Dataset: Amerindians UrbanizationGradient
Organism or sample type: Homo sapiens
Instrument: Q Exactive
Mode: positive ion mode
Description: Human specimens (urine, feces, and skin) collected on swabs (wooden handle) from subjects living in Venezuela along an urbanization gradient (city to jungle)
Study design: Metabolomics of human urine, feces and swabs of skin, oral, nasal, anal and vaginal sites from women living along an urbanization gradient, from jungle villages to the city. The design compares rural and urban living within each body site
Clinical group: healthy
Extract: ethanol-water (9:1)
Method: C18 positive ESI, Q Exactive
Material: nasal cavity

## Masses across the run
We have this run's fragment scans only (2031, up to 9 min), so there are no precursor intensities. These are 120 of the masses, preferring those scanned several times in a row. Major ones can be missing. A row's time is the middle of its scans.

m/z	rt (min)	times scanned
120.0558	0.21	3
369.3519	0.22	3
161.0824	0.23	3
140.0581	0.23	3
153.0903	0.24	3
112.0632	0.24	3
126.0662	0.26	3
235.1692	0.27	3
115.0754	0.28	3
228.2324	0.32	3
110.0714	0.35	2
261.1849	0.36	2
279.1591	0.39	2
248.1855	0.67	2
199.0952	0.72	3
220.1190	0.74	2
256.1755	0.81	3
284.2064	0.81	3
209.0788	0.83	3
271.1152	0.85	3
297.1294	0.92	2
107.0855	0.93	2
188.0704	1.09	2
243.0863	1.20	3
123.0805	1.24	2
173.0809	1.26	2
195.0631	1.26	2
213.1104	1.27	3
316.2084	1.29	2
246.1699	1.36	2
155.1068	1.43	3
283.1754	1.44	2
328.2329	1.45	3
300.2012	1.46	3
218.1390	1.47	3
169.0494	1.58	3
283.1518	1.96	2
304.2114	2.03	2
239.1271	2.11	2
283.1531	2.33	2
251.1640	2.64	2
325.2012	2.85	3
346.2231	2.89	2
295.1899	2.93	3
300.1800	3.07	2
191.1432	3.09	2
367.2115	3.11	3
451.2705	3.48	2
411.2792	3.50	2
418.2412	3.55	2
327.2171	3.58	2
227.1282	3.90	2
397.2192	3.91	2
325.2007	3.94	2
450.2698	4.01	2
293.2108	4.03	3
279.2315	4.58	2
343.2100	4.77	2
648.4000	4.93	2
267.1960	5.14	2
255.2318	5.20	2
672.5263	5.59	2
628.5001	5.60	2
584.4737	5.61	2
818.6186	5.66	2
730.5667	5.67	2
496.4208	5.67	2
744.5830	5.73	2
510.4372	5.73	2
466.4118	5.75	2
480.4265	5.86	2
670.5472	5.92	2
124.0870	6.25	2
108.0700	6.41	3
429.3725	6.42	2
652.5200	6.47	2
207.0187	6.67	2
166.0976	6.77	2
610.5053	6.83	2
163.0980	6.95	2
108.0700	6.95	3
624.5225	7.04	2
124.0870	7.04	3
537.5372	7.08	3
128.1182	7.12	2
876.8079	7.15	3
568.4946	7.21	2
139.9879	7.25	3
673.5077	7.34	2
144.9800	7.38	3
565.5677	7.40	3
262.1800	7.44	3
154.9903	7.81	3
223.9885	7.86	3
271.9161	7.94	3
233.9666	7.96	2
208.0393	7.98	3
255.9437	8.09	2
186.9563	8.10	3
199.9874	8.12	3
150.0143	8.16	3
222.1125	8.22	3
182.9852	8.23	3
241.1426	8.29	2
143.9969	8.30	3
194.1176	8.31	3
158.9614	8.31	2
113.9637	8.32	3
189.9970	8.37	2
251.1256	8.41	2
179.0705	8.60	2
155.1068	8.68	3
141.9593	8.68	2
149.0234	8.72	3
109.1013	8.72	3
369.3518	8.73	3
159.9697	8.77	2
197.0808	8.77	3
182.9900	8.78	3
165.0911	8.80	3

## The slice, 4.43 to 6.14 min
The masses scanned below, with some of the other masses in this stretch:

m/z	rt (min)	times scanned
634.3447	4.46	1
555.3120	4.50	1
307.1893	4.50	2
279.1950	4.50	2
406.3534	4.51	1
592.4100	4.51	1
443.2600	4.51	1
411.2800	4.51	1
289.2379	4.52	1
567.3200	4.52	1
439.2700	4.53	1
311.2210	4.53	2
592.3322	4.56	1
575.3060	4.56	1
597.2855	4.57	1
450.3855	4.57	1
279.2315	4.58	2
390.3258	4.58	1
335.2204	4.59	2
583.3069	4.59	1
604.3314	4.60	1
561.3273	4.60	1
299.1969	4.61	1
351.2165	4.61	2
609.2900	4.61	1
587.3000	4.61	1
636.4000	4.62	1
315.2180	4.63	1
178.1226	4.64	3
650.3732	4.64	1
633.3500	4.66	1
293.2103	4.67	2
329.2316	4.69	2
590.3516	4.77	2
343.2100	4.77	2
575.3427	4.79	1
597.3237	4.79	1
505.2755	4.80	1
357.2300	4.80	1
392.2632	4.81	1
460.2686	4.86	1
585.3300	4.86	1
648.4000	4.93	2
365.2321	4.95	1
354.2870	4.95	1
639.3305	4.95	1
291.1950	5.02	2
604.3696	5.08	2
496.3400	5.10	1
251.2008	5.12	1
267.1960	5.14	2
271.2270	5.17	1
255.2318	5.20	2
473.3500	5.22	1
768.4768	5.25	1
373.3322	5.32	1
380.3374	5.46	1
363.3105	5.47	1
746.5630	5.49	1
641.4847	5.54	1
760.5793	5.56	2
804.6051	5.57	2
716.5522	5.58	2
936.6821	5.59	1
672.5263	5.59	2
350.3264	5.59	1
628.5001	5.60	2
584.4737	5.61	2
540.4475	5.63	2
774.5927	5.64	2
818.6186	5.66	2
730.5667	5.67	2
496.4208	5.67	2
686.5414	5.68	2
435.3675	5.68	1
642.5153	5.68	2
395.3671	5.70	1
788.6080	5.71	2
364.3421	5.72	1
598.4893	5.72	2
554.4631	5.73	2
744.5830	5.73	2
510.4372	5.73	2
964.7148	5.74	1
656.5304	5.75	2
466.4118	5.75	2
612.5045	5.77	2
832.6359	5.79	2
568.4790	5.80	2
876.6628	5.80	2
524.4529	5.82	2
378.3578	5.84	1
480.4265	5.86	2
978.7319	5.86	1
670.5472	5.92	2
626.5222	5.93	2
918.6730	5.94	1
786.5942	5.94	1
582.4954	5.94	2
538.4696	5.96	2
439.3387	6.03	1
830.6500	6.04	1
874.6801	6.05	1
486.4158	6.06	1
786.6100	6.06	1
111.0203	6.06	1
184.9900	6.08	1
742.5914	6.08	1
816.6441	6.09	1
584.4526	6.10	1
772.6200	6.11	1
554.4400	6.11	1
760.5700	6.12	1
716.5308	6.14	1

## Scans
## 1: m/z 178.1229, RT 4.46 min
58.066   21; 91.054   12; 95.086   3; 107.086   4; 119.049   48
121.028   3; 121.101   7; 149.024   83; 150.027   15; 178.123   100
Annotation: Likely formula C11H16NO ([M]+, ion C11H16NO+).

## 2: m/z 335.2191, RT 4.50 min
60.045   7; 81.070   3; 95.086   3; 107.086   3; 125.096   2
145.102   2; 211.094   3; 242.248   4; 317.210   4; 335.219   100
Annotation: Likely formula C18H32O4 ([M+Na]+, ion C18H32NaO4+). A better scan would help confirm this. (p = 0.87).
Annotated peaks:
  335.219 = C18H32NaO4+ (precursor)
  317.210 = C18H30NaO3+ loss of H2O
  211.094 = C9H16NaO4+
  145.102 = C11H13+
  107.086 = C8H11+
  95.086 = C7H11+
  81.070 = C6H9+

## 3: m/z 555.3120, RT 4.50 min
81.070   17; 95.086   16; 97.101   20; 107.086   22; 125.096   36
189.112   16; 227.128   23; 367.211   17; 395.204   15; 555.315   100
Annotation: Ion formula probably C27H48NaO10+.
Annotated peaks:
  555.315 = C27H48NaO10+ (precursor)
  395.204 = C19H32NaO7+
  227.128 = C12H19O4+
  189.112 = C9H17O4+
  107.086 = C8H11+
  97.101 = C7H13+
  95.086 = C7H11+
  81.070 = C6H9+

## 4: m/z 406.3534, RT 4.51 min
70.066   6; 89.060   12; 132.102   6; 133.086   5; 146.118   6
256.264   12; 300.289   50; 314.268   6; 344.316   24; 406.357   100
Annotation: Tentative formulas, best first: C22H48NO5+ 0.78. If C22H48NO5+: assigned product ions: 344.316 C20H42NO3+, 300.289 C18H38NO2+, 256.264 C16H34NO+.

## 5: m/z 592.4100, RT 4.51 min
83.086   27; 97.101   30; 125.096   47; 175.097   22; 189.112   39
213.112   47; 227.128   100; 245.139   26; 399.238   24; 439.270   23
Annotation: Small ions: 97.101 C7H13+, 83.086 C6H11+.

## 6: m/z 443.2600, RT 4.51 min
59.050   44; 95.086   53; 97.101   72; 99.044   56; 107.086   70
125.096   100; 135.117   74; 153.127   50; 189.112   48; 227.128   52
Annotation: Small ions: 135.117 C10H15+, 107.086 C8H11+, 99.044 C5H7O2+, 97.101 C7H13+, 95.086 C7H11+, 59.050 C3H7O+.

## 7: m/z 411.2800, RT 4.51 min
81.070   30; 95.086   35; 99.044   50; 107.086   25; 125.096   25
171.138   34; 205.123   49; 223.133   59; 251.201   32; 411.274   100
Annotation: Small ions: 171.138 C10H19O2+, 107.086 C8H11+, 99.044 C5H7O2+, 95.086 C7H11+, 81.070 C6H9+.

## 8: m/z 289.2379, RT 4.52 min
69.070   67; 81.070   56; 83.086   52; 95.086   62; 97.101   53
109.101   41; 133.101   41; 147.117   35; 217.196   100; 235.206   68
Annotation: Likely formula C16H32O4 ([M+H]+, ion C16H33O4+). (p = 0.99). Class: Fatty Acyls.
Annotated peaks:
  235.206 = C16H27O+ loss of 3 H2O
  217.196 = C16H25+
  147.117 = C11H15+
  133.101 = C10H13+
  109.101 = C8H13+
  97.101 = C7H13+
  95.086 = C7H11+
  83.086 = C6H11+
  81.070 = C6H9+
  69.070 = C5H9+
Ranked candidates for C16H32O4 [M+H]+:
  10,16-dihydroxyhexadecanoic acid, O=C(O)CCCCCCCCC(O)CCCCCCO 0.13
  9,16-dihydroxy-palmitic acid, O=C(O)CCCCCCCC(O)CCCCCCCO 0.05
  11,16-dihydroxyhexadecanoic acid, O=C(O)CCCCCCCCCC(O)CCCCCO 0.03
  other 0.79

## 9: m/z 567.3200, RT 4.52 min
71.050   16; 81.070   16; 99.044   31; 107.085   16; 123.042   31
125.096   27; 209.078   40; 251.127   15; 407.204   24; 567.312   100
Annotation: Small ions: 107.085 C8H11+, 99.044 C5H7O2+, 81.070 C6H9+, 71.050 C4H7O+.

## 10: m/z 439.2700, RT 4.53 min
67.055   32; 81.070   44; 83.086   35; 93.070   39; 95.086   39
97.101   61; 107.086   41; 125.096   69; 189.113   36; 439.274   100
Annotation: Tentative formulas, best first: C24H39O7+ 0.79. If right, neutral C24H38O7, [M+H]+. If C24H39O7+: peaks explained: 189.113 C9H17O4+, 107.086 C8H11+, 97.101 C7H13+, 95.086 C7H11+, 93.070 C7H9+, 83.086 C6H11+, 81.070 C6H9+, 67.055 C5H7+.

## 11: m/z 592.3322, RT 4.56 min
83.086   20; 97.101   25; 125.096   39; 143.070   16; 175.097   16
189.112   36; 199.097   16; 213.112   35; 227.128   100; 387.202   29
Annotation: Ion formula probably C28H50NO12+.
Annotated peaks:
  387.202 = C19H31O8+
  227.128 = C12H19O4+
  213.112 = C11H17O4+
  199.097 = C10H15O4+
  189.112 = C9H17O4+
  175.097 = C8H15O4+
  143.070 = C7H11O3+
  97.101 = C7H13+
  83.086 = C6H11+

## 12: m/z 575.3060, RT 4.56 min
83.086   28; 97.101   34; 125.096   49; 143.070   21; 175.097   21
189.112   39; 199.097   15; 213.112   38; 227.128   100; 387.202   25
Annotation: Ion formula probably C28H47O12+.
Annotated peaks:
  387.202 = C19H31O8+
  227.128 = C12H19O4+
  213.112 = C11H17O4+
  199.097 = C10H15O4+
  189.112 = C9H17O4+
  175.097 = C8H15O4+
  143.070 = C7H11O3+
  97.101 = C7H13+
  83.086 = C6H11+

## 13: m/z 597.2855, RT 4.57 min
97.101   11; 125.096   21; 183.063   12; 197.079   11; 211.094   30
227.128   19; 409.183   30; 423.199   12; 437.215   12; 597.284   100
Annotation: Small ions: 97.101 C7H13+. Tentative formulas, best first: C28H46NaO12+ 0.10.

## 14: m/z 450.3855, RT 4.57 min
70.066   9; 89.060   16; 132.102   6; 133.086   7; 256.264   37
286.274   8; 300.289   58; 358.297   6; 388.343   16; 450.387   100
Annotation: Small ions: 132.102 C6H14NO2+, 89.060 C4H9O2+, 70.066 C4H8N+.

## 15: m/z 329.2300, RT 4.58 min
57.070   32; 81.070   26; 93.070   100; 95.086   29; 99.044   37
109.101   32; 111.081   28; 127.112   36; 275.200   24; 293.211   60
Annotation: Likely formula C18H32O5 ([M+H]+, ion C18H33O5+). (p = 0.89).
Annotated peaks:
  293.211 = C18H29O3+ loss of 2 H2O
  275.200 = C18H27O2+ loss of 3 H2O
  127.112 = C8H15O+
  111.081 = C7H11O+
  109.101 = C8H13+
  99.044 = C5H7O2+
  95.086 = C7H11+
  93.070 = C7H9+
  81.070 = C6H9+
  57.070 = C4H9+

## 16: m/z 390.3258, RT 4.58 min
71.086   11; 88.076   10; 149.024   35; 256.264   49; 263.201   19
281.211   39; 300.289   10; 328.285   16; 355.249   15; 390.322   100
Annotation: Small ions: 88.076 C4H10NO+, 71.086 C5H11+.

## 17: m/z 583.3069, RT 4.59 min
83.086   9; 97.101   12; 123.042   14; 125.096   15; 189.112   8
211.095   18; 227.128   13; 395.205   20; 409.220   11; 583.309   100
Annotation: Ion formula probably C28H48NaO11+. (p = 0.57).
Annotated peaks:
  583.309 = C28H48NaO11+ (precursor)
  409.220 = C20H34NaO7+
  395.205 = C19H32NaO7+
  227.128 = C12H19O4+
  211.095 = C9H16NaO4+
  189.112 = C9H17O4+
  123.042 = C5H8NaO2+
  97.101 = C7H13+
  83.086 = C6H11+

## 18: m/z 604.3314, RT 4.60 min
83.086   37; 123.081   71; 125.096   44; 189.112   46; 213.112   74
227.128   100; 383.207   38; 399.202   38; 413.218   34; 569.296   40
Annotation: Losses from the precursor: H2O + NH3 to 569.296. Small ions: 83.086 C6H11+. Tentative formulas, best first: C29H50NO12+ 0.26.

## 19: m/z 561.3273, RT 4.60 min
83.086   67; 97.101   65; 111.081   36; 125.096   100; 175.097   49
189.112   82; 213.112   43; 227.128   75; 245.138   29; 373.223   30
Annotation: Ion formula probably C28H49O11+.
Annotated peaks:
  373.223 = C19H33O7+
  245.138 = C12H21O5+
  227.128 = C12H19O4+
  213.112 = C11H17O4+
  189.112 = C9H17O4+
  175.097 = C8H15O4+
  111.081 = C7H11O+
  97.101 = C7H13+
  83.086 = C6H11+

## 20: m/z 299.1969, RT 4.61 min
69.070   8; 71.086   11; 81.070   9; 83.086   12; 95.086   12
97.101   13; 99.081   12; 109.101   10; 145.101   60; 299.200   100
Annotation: Tentative formulas, best first: C15H27N2O4+ 0.73. If right, neutral C15H26N2O4, [M+H]+. If C15H27N2O4+: assigned ions: 145.101 C11H13+, 109.101 C8H13+, 99.081 C6H11O+, 97.101 C7H13+, 95.086 C7H11+, 83.086 C6H11+, 81.070 C6H9+, 71.086 C5H11+, 69.070 C5H9+.

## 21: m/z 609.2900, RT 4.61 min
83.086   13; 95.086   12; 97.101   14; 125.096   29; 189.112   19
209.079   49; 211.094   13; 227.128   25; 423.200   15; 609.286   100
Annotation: Ion formula probably C29H46NaO12+. This ion alone may not settle the call. (p = 0.70).
Annotated peaks:
  609.286 = C29H46NaO12+ (precursor)
  227.128 = C12H19O4+
  211.094 = C9H16NaO4+
  209.079 = C9H14NaO4+
  189.112 = C9H17O4+
  97.101 = C7H13+
  95.086 = C7H11+
  83.086 = C6H11+

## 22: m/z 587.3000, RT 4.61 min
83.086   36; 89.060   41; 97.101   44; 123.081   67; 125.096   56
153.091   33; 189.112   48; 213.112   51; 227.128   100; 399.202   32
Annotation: Small ions: 97.101 C7H13+, 89.060 C4H9O2+, 83.086 C6H11+.

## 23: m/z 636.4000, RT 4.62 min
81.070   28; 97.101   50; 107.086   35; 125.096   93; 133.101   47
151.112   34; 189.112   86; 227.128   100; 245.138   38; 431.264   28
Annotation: Ion formula probably C31H58NO12+.
Annotated peaks:
  431.264 = C22H39O8+
  245.138 = C12H21O5+
  227.128 = C12H19O4+
  189.112 = C9H17O4+
  151.112 = C10H15O+
  133.101 = C10H13+
  107.086 = C8H11+
  97.101 = C7H13+
  81.070 = C6H9+

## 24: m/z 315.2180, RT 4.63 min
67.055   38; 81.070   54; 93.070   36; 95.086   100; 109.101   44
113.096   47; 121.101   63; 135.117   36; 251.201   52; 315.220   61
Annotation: Small ions: 135.117 C10H15+, 113.096 C7H13O+, 109.101 C8H13+, 95.086 C7H11+, 93.070 C7H9+, 81.070 C6H9+, 67.055 C5H7+. Tentative formulas, best first: C18H27N4O+ 0.20.

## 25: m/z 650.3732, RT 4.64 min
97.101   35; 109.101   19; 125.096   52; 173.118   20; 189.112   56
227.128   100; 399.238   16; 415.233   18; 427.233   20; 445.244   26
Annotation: Ion formula probably C31H56NO13+.
Annotated peaks:
  445.244 = C22H37O9+
  427.233 = C22H35O8+
  415.233 = C21H35O8+
  399.238 = C21H35O7+
  227.128 = C12H19O4+
  189.112 = C9H17O4+
  173.118 = C9H17O3+
  109.101 = C8H13+
  97.101 = C7H13+

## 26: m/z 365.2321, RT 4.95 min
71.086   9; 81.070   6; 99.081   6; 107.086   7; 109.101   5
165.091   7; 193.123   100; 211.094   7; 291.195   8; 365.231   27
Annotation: Likely formula C21H32O5 ([M+H]+, ion C21H33O5+). A better scan would help confirm this. (p = 0.82).
Annotated peaks:
  365.231 = C21H33O5+ (precursor)
  291.195 = C18H27O3+ loss of C3H6O2
  193.123 = C12H17O2+
  165.091 = C10H13O2+
  109.101 = C8H13+
  107.086 = C8H11+
  99.081 = C6H11O+
  81.070 = C6H9+
  71.086 = C5H11+
Ranked candidates for C21H32O5 [M+H]+:
  CC(C)=CCC(O)C1(O)C(O)=C(C(=O)CC(C)C)C(=O)C1CC=C(C)C 0.20
  CCC(C)C(=O)C1=C(O)C(O)(C(O)CC=C(C)C)C(CC=C(C)C)C1=O 0.10
  CC(C)=CCC1=C(O)C(O)(CCC(C)C)C(=O)C(C(=O)CC(C)C)=C1O 0.03
  other 0.67

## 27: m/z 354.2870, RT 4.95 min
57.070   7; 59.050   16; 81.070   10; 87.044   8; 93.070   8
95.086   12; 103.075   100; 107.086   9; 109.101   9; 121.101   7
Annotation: Likely formula C17H36O6 ([M+NH4]+, ion C17H40NO6+). A better scan would help confirm this. (p = 0.77).
Annotated peaks:
  109.101 = C8H13+
  107.086 = C8H11+
  103.075 = C5H11O2+
  95.086 = C7H11+
  93.070 = C7H9+
  87.044 = C4H7O2+
  81.070 = C6H9+
  59.050 = C3H7O+
  57.070 = C4H9+
Ranked candidates for C17H36O6 [M+NH4]+:
  CCCCOCCOCCOCOCCOCCOCCCC 0.30
  other 0.70

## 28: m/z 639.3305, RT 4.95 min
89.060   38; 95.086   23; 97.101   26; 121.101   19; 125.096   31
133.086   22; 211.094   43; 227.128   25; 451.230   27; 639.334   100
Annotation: Small ions: 133.086 C6H13O3+, 97.101 C7H13+, 95.086 C7H11+, 89.060 C4H9O2+.

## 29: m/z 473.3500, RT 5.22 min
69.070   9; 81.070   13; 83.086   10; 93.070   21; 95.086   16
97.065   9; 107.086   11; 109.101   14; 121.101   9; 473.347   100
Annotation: Small ions: 109.101 C8H13+, 107.086 C8H11+, 97.065 C6H9O+, 95.086 C7H11+, 93.070 C7H9+, 83.086 C6H11+, 81.070 C6H9+, 69.070 C5H9+.

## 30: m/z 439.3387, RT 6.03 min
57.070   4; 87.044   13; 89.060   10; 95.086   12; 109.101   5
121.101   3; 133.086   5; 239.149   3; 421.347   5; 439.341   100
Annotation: Small ions: 133.086 C6H13O3+, 109.101 C8H13+, 95.086 C7H11+, 89.060 C4H9O2+, 87.044 C4H7O2+, 57.070 C4H9+.

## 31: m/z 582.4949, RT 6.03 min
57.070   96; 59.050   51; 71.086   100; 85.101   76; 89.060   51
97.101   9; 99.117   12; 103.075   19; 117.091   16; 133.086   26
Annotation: Likely formula C31H64O8 ([M+NH4]+, ion C31H68NO8+). (p = 0.94). Class: Organooxygen compounds.
Annotated peaks:
  117.091 = C6H13O2+
  103.075 = C5H11O2+
  99.117 = C7H15+
  97.101 = C7H13+
  85.101 = C6H13+
  71.086 = C5H11+
  59.050 = C3H7O+
  57.070 = C4H9+
Ranked candidates for C31H64O8 [M+NH4]+:
  CCCCCCCCCCCCOCC(C)OCC(C)OCC(C)OCC(C)OCC(C)OCCOCCO 0.09
  CCCCCCCCCCCCCOCC(C)OCC(C)OCC(C)OCC(C)OCCOCCOCCO 0.04
  other 0.87

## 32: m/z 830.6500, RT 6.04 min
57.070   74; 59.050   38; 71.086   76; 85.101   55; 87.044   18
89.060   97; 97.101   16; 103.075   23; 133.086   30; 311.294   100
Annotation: Small ions: 133.086 C6H13O3+, 103.075 C5H11O2+, 97.101 C7H13+, 89.060 C4H9O2+, 87.044 C4H7O2+, 85.101 C6H13+, 71.086 C5H11+, 59.050 C3H7O+, 57.070 C4H9+.

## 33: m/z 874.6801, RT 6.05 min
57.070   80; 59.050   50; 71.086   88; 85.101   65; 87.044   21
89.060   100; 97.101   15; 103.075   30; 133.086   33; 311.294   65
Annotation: Small ions: 133.086 C6H13O3+, 103.075 C5H11O2+, 97.101 C7H13+, 89.060 C4H9O2+, 87.044 C4H7O2+, 85.101 C6H13+, 71.086 C5H11+, 59.050 C3H7O+, 57.070 C4H9+.

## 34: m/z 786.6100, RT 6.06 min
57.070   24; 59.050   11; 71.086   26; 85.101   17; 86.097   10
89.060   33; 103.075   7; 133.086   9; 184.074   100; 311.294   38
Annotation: Small ions: 133.086 C6H13O3+, 103.075 C5H11O2+, 89.060 C4H9O2+, 86.097 C5H12N+, 85.101 C6H13+, 71.086 C5H11+, 59.050 C3H7O+, 57.070 C4H9+.

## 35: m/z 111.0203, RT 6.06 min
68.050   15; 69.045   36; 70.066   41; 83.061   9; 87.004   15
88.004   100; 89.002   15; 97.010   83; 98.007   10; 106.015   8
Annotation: No annotation.

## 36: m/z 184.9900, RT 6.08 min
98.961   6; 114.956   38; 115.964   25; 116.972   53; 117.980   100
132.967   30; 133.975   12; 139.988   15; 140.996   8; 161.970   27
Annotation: Reads as inorganic or metal-containing ion. (p = 0.80)

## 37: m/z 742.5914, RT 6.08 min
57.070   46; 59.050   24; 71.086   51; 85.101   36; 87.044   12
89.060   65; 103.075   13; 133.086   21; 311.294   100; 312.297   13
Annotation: Small ions: 133.086 C6H13O3+, 103.075 C5H11O2+, 89.060 C4H9O2+, 87.044 C4H7O2+, 85.101 C6H13+, 71.086 C5H11+, 59.050 C3H7O+, 57.070 C4H9+.

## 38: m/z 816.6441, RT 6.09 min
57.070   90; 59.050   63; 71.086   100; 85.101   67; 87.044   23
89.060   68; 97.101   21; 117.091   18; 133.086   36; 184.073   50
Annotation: Small ions: 117.091 C6H13O2+, 97.101 C7H13+, 89.060 C4H9O2+, 87.044 C4H7O2+, 85.101 C6H13+, 71.086 C5H11+, 59.050 C3H7O+, 57.070 C4H9+.

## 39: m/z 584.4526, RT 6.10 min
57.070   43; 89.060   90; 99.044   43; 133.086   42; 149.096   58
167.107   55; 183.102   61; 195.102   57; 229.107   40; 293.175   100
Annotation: Likely formula C33H58O7 ([M+NH4]+, ion C33H62NO7+). A better scan would help confirm this. (p = 0.77).
Annotated peaks:
  293.175 = C17H25O4+
  229.107 = C11H17O5+
  195.102 = C11H15O3+
  183.102 = C10H15O3+
  167.107 = C10H15O2+
  149.096 = C10H13O+
  99.044 = C5H7O2+
  57.070 = C4H9+

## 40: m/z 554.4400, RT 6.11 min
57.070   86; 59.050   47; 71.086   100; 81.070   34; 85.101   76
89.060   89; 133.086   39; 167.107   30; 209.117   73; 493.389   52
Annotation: Ion formula probably C32H60NO6+. This ion alone may not settle the call. (p = 0.65).
Annotated peaks:
  493.389 = C30H53O5+ loss of C2H7NO
  209.117 = C12H17O3+
  167.107 = C10H15O2+
  85.101 = C6H13+
  81.070 = C6H9+
  71.086 = C5H11+
  59.050 = C3H7O+
  57.070 = C4H9+

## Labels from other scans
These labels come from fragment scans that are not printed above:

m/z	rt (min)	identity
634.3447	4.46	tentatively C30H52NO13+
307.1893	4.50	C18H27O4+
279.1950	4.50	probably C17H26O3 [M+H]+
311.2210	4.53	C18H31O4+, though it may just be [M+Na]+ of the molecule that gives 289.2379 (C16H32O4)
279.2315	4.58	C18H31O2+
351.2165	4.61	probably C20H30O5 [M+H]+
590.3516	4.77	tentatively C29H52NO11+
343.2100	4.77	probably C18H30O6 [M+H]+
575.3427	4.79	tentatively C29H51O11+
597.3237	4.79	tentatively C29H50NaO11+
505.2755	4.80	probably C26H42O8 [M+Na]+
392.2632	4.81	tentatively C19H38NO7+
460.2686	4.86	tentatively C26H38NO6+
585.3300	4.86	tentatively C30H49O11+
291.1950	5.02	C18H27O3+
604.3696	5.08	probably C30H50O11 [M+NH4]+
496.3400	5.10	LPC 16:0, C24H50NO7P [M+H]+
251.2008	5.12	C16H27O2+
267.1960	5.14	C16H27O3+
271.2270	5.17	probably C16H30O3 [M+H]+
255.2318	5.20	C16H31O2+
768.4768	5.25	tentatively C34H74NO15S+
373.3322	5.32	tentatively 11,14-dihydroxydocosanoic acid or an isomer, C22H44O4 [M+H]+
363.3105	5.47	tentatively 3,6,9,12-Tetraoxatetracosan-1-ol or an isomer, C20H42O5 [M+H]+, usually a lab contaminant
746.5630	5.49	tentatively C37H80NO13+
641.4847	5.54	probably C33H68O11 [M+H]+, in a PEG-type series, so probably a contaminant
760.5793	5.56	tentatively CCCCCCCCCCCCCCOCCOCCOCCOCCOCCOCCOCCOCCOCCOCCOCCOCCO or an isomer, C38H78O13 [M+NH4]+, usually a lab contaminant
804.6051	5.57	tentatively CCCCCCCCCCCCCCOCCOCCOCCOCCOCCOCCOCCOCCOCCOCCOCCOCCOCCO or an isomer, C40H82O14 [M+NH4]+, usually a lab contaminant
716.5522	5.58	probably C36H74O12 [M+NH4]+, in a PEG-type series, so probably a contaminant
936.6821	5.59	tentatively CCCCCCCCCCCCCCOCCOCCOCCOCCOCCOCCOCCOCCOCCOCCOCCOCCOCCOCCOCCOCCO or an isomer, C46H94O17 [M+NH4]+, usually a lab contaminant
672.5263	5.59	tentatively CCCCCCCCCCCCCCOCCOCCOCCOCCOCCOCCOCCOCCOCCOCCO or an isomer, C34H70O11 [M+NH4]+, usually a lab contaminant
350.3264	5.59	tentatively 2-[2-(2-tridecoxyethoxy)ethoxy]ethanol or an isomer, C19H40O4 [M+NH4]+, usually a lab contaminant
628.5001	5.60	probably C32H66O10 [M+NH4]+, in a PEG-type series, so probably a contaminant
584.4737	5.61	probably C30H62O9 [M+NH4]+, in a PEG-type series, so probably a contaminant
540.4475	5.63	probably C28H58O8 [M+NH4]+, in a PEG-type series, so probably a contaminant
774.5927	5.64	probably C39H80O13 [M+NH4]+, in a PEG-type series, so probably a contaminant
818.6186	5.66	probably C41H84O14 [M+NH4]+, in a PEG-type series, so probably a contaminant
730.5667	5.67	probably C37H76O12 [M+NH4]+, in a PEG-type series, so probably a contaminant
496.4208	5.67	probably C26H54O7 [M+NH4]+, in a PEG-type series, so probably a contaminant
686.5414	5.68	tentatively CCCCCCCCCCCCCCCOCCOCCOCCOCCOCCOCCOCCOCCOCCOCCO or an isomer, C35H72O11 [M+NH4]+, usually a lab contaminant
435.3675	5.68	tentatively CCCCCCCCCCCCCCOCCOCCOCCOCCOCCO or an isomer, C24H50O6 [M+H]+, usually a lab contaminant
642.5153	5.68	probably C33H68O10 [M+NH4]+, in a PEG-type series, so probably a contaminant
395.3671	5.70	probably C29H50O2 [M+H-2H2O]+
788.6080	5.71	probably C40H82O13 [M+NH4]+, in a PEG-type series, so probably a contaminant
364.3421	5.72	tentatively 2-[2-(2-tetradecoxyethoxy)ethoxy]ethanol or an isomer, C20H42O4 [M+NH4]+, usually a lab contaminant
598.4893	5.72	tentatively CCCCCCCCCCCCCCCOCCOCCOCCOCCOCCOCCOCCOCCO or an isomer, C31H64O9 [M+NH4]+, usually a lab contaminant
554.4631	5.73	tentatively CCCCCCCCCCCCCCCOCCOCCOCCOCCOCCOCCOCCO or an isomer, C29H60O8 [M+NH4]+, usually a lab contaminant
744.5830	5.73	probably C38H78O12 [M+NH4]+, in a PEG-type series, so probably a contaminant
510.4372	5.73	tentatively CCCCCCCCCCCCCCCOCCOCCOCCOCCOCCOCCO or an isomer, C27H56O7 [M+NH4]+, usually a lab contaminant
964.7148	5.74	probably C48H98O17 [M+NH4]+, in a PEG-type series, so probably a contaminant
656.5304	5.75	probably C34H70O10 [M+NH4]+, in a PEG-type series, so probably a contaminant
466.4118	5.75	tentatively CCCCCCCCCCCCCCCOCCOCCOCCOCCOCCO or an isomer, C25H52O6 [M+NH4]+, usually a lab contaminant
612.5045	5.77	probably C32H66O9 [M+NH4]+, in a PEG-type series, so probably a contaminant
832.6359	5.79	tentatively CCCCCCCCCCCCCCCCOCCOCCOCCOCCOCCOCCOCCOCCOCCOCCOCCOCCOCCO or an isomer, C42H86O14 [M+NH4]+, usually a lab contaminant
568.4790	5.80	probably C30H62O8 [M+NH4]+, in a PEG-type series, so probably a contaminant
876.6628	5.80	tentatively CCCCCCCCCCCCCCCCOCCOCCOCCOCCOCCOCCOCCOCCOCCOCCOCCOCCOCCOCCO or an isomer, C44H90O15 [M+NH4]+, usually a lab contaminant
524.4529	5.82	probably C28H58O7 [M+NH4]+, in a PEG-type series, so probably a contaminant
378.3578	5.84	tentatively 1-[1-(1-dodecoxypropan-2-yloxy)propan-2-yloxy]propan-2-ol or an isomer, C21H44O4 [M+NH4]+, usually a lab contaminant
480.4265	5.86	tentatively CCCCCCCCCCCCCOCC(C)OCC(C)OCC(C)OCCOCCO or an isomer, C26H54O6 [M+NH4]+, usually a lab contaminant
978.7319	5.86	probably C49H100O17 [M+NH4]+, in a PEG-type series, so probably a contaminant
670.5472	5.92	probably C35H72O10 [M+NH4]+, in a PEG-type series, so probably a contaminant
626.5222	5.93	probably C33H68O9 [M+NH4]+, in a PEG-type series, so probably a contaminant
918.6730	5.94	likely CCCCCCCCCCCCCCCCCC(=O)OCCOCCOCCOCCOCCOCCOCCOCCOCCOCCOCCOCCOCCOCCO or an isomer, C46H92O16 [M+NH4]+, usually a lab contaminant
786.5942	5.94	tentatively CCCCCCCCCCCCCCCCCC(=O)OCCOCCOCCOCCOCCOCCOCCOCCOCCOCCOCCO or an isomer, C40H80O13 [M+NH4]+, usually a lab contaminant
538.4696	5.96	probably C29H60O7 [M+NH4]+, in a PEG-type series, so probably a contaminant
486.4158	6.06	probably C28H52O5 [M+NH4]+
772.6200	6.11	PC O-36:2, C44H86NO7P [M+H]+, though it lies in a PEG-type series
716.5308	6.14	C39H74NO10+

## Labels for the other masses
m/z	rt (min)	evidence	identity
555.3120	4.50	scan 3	tentatively C27H48NaO10+
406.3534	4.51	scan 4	unknown
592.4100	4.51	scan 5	unknown
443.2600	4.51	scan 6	unknown
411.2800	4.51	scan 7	unknown
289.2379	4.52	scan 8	probably C16H32O4 [M+H]+
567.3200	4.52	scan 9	unknown
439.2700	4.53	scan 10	unknown
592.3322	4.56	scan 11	tentatively C28H50NO12+
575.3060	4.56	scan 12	tentatively C28H47O12+
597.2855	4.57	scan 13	unknown
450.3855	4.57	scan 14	unknown
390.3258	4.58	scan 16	unknown
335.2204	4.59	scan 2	probably C18H32O4 [M+Na]+
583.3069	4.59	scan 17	tentatively C28H48NaO11+
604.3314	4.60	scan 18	unknown
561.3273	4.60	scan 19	tentatively C28H49O11+
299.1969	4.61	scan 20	unknown
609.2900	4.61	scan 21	tentatively C29H46NaO12+
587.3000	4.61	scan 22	unknown
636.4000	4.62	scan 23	tentatively C31H58NO12+
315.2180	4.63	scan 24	unknown
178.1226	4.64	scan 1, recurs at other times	probably C11H16NO [M]+ (perhaps background, or a peak's tail)
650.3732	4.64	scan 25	tentatively C31H56NO13+
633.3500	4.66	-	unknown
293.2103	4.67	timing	probably [M+H-2H2O]+ of the molecule that gives 329.2316 (C18H32O5)
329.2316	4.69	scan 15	probably C18H32O5 [M+H]+
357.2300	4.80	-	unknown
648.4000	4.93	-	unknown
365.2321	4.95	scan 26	probably C21H32O5 [M+H]+
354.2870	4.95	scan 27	probably C17H36O6 [M+NH4]+
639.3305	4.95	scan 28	unknown
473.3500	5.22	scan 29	unknown
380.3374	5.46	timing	probably [M+NH4]+ of the molecule that gives 363.3105 (tentatively 3,6,9,12-Tetraoxatetracosan-1-ol or an isomer), usually a lab contaminant
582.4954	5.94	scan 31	probably C31H64O8 [M+NH4]+, in a PEG-type series, so probably a contaminant
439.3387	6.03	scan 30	unknown
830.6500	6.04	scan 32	unknown
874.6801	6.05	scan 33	unknown
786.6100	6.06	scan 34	unknown
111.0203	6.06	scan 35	unknown
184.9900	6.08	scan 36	probably an inorganic or metal-containing ion
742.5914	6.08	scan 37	unknown
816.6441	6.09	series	probably a PEG-type polymer or detergent, one of a series with steps of C2H4O
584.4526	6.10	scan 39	probably C33H58O7 [M+NH4]+
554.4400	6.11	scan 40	tentatively C32H60NO6+
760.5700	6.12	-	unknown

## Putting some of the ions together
- At 4.69 min, 2 masses probably come from one molecule, C18H32O5: 329.2316 [M+H]+ and 293.2103 [M+H-2H2O]+.
- At 5.47 min, 2 masses probably come from one molecule, tentatively 3,6,9,12-Tetraoxatetracosan-1-ol or an isomer (C20H42O5), usually a lab contaminant: 363.3105 [M+H]+ and 380.3374 [M+NH4]+.